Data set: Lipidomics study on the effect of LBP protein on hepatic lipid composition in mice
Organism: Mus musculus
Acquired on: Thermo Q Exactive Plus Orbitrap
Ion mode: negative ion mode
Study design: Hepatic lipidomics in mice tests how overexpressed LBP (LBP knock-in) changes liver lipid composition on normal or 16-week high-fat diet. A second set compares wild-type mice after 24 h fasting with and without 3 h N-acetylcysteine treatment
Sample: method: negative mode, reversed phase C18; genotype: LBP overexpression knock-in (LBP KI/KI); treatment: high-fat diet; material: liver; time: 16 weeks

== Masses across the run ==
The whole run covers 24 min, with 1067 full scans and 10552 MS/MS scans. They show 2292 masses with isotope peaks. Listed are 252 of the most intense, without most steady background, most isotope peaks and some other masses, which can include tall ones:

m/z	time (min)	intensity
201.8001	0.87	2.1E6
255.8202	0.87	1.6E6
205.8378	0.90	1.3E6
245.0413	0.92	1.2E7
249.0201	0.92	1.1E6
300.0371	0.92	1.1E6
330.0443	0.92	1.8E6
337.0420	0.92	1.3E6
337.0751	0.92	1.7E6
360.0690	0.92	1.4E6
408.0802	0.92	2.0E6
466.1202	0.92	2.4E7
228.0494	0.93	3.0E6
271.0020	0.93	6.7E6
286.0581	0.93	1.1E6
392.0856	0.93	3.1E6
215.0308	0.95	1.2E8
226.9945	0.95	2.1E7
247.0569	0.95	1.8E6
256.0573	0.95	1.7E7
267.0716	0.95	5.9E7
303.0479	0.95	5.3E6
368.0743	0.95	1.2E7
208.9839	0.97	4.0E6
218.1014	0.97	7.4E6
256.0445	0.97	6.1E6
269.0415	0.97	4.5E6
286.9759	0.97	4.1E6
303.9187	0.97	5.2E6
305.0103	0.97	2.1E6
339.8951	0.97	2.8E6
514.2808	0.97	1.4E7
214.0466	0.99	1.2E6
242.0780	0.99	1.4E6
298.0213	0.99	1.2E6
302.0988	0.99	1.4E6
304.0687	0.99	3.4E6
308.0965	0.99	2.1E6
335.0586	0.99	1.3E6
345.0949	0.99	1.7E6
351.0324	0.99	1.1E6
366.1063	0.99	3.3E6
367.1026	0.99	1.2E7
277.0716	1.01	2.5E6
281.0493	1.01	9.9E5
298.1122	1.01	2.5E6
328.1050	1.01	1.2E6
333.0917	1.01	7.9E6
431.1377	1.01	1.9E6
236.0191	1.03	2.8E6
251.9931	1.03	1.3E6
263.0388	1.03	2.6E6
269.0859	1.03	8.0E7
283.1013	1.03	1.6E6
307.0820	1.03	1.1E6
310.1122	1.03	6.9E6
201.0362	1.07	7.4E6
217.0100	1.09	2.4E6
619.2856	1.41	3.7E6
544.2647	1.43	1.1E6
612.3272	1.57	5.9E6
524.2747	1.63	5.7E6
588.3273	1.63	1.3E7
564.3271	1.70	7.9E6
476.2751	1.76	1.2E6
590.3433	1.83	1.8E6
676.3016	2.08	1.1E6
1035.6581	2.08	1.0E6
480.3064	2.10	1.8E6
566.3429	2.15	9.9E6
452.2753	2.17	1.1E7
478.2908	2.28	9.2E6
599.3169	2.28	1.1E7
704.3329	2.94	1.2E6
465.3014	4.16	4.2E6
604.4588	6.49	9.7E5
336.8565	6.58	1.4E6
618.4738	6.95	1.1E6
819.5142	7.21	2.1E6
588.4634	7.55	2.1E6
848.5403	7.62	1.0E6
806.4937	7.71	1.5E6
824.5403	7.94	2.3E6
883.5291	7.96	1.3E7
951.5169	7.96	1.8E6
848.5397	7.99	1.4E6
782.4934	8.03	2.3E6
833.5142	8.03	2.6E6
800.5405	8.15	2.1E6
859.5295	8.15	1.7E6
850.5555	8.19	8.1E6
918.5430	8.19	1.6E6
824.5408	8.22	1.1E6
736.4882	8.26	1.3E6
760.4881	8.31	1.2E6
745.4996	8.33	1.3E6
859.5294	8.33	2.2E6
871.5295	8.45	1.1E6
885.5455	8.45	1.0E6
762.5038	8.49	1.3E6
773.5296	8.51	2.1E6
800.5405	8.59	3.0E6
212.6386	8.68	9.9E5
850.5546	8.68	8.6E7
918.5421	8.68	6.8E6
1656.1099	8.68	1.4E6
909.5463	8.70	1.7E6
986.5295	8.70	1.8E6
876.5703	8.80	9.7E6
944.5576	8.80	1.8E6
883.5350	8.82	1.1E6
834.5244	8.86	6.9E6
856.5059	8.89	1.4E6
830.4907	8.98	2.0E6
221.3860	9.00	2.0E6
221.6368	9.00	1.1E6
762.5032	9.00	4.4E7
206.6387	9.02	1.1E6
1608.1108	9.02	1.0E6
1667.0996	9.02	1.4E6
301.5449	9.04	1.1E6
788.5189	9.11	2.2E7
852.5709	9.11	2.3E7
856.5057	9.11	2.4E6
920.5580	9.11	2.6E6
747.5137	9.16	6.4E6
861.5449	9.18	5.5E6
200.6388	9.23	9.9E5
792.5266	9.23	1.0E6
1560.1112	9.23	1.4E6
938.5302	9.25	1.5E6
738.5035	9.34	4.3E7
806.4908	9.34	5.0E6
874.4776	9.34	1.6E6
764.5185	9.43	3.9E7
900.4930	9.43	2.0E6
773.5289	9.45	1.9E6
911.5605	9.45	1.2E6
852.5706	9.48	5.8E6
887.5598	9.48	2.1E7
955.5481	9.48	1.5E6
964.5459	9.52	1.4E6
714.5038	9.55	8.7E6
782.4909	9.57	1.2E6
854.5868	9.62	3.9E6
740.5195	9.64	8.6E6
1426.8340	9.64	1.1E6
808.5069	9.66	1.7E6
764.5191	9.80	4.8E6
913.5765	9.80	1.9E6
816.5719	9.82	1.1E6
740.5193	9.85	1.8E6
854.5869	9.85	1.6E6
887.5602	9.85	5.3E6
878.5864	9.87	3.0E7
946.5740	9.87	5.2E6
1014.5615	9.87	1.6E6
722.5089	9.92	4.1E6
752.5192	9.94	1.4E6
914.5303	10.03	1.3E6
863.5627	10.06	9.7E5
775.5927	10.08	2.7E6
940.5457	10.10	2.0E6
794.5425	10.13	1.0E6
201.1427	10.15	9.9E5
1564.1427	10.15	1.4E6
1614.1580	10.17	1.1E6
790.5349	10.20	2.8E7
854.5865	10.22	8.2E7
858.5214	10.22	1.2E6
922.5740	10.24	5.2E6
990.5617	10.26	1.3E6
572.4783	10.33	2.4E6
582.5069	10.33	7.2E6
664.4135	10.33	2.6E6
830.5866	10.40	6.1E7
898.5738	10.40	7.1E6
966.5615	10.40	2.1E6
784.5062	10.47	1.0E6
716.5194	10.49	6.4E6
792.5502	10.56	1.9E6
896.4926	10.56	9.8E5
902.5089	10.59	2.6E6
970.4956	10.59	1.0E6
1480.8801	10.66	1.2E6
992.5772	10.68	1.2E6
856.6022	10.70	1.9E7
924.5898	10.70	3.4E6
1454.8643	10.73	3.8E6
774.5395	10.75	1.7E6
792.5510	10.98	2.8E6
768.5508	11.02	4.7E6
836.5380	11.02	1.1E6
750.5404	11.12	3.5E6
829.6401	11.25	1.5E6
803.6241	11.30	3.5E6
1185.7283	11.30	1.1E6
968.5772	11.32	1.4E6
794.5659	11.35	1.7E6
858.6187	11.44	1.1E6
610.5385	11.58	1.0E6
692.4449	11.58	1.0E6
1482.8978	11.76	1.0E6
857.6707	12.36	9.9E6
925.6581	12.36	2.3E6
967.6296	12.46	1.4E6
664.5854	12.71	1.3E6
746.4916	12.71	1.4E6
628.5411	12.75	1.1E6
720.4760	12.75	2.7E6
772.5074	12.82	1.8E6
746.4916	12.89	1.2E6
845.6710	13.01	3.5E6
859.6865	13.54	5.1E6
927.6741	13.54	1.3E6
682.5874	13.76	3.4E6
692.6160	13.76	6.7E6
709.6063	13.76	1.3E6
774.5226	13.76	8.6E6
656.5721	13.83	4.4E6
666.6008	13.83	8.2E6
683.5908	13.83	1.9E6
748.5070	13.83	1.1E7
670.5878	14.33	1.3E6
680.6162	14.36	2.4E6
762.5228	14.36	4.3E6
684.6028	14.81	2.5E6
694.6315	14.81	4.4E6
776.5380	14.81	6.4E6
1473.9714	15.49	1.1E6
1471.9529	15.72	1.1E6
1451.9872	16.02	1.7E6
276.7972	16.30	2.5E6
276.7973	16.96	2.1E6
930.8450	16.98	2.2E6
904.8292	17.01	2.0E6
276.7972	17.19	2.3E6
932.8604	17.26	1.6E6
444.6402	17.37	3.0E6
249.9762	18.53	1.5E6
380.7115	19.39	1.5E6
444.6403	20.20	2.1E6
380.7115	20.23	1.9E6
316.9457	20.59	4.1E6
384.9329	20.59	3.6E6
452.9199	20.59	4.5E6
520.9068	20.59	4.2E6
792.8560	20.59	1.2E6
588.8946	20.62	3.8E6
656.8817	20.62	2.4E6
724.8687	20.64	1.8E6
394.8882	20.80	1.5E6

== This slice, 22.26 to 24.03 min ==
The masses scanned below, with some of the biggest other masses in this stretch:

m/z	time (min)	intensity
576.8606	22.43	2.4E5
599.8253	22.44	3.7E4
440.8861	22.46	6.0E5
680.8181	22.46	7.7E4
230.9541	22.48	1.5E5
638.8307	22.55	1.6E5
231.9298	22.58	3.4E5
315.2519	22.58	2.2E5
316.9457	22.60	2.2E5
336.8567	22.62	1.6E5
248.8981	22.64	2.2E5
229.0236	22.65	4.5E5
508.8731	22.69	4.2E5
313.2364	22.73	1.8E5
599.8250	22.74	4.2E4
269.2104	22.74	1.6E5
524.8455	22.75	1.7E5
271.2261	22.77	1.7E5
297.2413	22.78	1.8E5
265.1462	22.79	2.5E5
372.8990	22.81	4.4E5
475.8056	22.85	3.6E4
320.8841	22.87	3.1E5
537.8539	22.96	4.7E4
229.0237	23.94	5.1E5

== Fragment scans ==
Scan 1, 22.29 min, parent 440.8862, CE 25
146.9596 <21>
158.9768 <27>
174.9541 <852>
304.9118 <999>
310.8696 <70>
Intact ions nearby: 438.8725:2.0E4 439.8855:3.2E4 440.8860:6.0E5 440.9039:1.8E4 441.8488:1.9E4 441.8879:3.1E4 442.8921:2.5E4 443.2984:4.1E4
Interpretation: Likely inorganic or metal-containing ion.

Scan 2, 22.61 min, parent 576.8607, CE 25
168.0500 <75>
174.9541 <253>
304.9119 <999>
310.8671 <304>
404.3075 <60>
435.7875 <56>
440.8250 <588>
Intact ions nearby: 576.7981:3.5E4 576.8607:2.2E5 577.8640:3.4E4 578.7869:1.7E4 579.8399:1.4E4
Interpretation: Likely inorganic or metal-containing ion.

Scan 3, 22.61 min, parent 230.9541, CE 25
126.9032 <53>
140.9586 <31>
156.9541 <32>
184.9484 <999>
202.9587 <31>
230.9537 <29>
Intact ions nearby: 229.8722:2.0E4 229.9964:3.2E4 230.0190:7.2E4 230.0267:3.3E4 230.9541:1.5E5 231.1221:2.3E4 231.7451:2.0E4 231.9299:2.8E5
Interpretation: Likely inorganic or metal-containing ion.

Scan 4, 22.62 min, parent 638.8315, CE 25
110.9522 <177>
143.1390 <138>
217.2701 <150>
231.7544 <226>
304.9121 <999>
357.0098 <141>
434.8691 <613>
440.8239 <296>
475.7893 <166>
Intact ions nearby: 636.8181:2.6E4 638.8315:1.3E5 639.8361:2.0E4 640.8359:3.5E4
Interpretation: Likely inorganic or metal-containing ion.

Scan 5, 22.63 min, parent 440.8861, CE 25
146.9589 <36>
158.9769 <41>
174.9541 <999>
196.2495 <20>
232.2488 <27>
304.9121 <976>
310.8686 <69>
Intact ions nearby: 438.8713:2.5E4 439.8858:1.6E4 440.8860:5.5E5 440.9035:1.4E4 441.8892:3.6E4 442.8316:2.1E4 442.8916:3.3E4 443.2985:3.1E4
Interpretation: Likely inorganic or metal-containing ion. A better scan would help confirm this.

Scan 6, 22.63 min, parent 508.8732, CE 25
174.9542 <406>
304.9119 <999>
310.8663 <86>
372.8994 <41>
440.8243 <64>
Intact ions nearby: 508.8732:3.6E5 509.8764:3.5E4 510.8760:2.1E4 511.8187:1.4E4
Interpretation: Likely inorganic or metal-containing ion.

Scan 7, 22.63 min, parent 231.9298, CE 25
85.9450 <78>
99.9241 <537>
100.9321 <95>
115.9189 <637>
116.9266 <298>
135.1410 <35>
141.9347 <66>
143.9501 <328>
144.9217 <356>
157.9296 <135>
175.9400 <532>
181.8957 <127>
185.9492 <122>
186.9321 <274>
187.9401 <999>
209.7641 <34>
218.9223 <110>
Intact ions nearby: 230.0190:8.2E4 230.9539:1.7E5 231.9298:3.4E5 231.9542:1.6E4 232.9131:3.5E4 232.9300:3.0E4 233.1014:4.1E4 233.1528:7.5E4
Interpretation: Likely inorganic or metal-containing ion.

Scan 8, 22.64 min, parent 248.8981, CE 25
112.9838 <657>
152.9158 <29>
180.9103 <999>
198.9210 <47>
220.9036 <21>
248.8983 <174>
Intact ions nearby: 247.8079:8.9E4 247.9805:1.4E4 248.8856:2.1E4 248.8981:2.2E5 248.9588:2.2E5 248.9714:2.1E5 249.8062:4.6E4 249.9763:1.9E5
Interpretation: Likely inorganic or metal-containing ion. The spectrum may be mixed.

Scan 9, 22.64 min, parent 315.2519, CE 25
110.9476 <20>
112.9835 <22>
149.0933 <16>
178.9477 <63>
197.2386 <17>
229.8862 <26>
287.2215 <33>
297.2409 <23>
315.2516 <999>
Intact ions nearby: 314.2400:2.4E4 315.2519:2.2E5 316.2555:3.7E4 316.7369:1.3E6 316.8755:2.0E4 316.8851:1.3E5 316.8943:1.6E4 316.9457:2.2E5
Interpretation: Ion formula probably C18H35O4-.

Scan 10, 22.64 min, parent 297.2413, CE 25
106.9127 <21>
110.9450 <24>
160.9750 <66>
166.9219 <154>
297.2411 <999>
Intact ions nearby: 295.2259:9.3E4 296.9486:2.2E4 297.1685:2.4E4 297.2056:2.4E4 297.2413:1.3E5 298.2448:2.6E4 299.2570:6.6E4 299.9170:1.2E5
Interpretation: Ion formula probably C18H33O3-. A better scan would help confirm this.

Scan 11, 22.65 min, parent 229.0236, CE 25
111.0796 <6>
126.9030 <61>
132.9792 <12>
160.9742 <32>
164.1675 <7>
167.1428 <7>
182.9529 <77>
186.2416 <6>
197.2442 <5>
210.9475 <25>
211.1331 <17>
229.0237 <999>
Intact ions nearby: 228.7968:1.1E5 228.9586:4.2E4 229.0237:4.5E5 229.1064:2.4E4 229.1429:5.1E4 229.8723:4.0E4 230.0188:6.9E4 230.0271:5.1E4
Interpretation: Likely inorganic or metal-containing ion.

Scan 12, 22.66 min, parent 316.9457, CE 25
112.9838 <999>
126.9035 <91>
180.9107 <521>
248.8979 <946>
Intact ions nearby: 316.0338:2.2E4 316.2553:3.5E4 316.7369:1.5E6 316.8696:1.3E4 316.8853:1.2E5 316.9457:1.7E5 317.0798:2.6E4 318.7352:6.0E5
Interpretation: Likely inorganic or metal-containing ion. The spectrum may be mixed.

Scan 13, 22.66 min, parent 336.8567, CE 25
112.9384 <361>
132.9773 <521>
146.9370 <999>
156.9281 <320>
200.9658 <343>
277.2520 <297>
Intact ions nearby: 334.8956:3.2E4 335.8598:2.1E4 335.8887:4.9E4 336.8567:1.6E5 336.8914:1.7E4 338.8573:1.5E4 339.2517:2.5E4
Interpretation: Likely inorganic or metal-containing ion.

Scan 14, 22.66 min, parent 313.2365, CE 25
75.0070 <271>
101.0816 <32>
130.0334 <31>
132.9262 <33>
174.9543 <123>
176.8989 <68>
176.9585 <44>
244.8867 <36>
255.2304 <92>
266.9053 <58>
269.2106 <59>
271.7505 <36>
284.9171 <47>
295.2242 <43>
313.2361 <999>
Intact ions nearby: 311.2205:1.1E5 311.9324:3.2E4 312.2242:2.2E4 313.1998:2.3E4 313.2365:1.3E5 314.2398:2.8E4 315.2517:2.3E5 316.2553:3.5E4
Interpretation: C18H33O4-; most likely C18H34O4 as [M-H]-. No structure assigned.

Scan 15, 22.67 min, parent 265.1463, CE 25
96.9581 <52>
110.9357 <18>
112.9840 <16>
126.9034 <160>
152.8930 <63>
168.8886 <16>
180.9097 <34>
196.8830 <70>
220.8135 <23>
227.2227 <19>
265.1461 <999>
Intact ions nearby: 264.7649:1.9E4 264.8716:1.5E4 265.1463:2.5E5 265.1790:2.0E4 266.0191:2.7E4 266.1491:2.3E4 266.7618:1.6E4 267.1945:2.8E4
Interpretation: Likely inorganic or metal-containing ion.

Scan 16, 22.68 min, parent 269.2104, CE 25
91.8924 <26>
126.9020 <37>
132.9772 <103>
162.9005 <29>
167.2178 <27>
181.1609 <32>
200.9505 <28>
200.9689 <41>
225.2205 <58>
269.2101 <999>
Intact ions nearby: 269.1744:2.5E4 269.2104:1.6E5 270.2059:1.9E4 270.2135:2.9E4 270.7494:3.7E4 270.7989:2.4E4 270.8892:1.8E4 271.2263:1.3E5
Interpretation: Ion formula probably C16H29O3-. A better scan would help confirm this.

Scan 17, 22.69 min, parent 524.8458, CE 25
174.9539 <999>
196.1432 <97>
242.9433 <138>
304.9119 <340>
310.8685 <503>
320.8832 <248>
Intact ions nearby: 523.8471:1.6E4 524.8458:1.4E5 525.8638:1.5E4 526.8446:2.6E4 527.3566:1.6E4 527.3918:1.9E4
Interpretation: Likely inorganic or metal-containing ion.

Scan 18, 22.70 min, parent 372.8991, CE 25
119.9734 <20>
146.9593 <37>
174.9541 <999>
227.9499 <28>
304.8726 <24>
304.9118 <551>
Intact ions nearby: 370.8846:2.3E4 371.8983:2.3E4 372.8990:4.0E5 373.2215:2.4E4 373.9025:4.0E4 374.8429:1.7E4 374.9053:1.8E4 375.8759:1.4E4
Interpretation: Likely inorganic or metal-containing ion.

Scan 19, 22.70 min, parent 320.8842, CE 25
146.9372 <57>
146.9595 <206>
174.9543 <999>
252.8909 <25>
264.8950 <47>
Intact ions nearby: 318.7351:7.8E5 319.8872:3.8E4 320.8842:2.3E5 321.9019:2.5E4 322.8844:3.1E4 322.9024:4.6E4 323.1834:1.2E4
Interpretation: Likely inorganic or metal-containing ion.

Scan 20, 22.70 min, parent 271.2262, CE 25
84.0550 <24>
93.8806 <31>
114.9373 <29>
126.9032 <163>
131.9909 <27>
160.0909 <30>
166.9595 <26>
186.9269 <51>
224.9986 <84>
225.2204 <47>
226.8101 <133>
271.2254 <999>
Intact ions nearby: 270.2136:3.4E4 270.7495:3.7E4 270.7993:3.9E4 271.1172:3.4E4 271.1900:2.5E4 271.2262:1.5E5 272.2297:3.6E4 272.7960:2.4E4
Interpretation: Ion formula probably C16H31O3-. The spectrum may be mixed.

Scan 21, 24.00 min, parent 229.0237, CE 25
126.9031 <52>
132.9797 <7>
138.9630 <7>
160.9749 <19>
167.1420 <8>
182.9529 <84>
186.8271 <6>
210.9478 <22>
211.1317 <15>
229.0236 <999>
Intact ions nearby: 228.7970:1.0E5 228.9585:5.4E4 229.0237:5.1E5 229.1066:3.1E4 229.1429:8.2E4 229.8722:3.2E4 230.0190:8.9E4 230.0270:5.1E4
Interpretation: Likely inorganic or metal-containing ion.

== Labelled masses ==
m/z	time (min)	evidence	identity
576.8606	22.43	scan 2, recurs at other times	probably an inorganic or metal-containing ion (perhaps background, or a peak's tail)
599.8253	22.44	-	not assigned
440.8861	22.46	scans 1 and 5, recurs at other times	probably an inorganic or metal-containing ion (perhaps background, or a peak's tail)
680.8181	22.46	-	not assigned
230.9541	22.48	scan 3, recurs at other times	probably an inorganic or metal-containing ion (perhaps background, or a peak's tail)
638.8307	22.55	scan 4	probably an inorganic or metal-containing ion
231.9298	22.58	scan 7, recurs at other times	probably an inorganic or metal-containing ion (perhaps background, or a peak's tail)
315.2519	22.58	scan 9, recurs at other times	tentatively C18H35O4- (perhaps background, or a peak's tail)
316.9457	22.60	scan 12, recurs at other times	probably an inorganic or metal-containing ion (perhaps background, or a peak's tail)
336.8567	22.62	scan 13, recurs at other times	probably an inorganic or metal-containing ion (perhaps background, or a peak's tail)
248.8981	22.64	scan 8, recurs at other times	probably an inorganic or metal-containing ion (perhaps background, or a peak's tail)
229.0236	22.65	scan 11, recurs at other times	probably an inorganic or metal-containing ion (perhaps background, or a peak's tail)
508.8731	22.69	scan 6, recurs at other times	probably an inorganic or metal-containing ion (perhaps background, or a peak's tail)
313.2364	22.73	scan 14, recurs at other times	probably C18H34O4 [M-H]- (perhaps background, or a peak's tail)
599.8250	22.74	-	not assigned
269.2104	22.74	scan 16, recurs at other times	tentatively C16H29O3- (perhaps background, or a peak's tail)
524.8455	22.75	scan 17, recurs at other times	probably an inorganic or metal-containing ion (perhaps background, or a peak's tail)
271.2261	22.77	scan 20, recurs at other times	tentatively C16H31O3- (the spectrum may be mixed) (perhaps background, or a peak's tail)
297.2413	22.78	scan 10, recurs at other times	tentatively C18H33O3- (perhaps background, or a peak's tail)
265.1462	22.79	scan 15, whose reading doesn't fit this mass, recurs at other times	not assigned (perhaps background, or a peak's tail)
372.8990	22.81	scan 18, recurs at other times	probably an inorganic or metal-containing ion (perhaps background, or a peak's tail)
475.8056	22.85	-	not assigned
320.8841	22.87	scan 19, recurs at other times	probably an inorganic or metal-containing ion (perhaps background, or a peak's tail)
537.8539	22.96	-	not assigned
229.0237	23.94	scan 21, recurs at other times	probably an inorganic or metal-containing ion (perhaps background, or a peak's tail)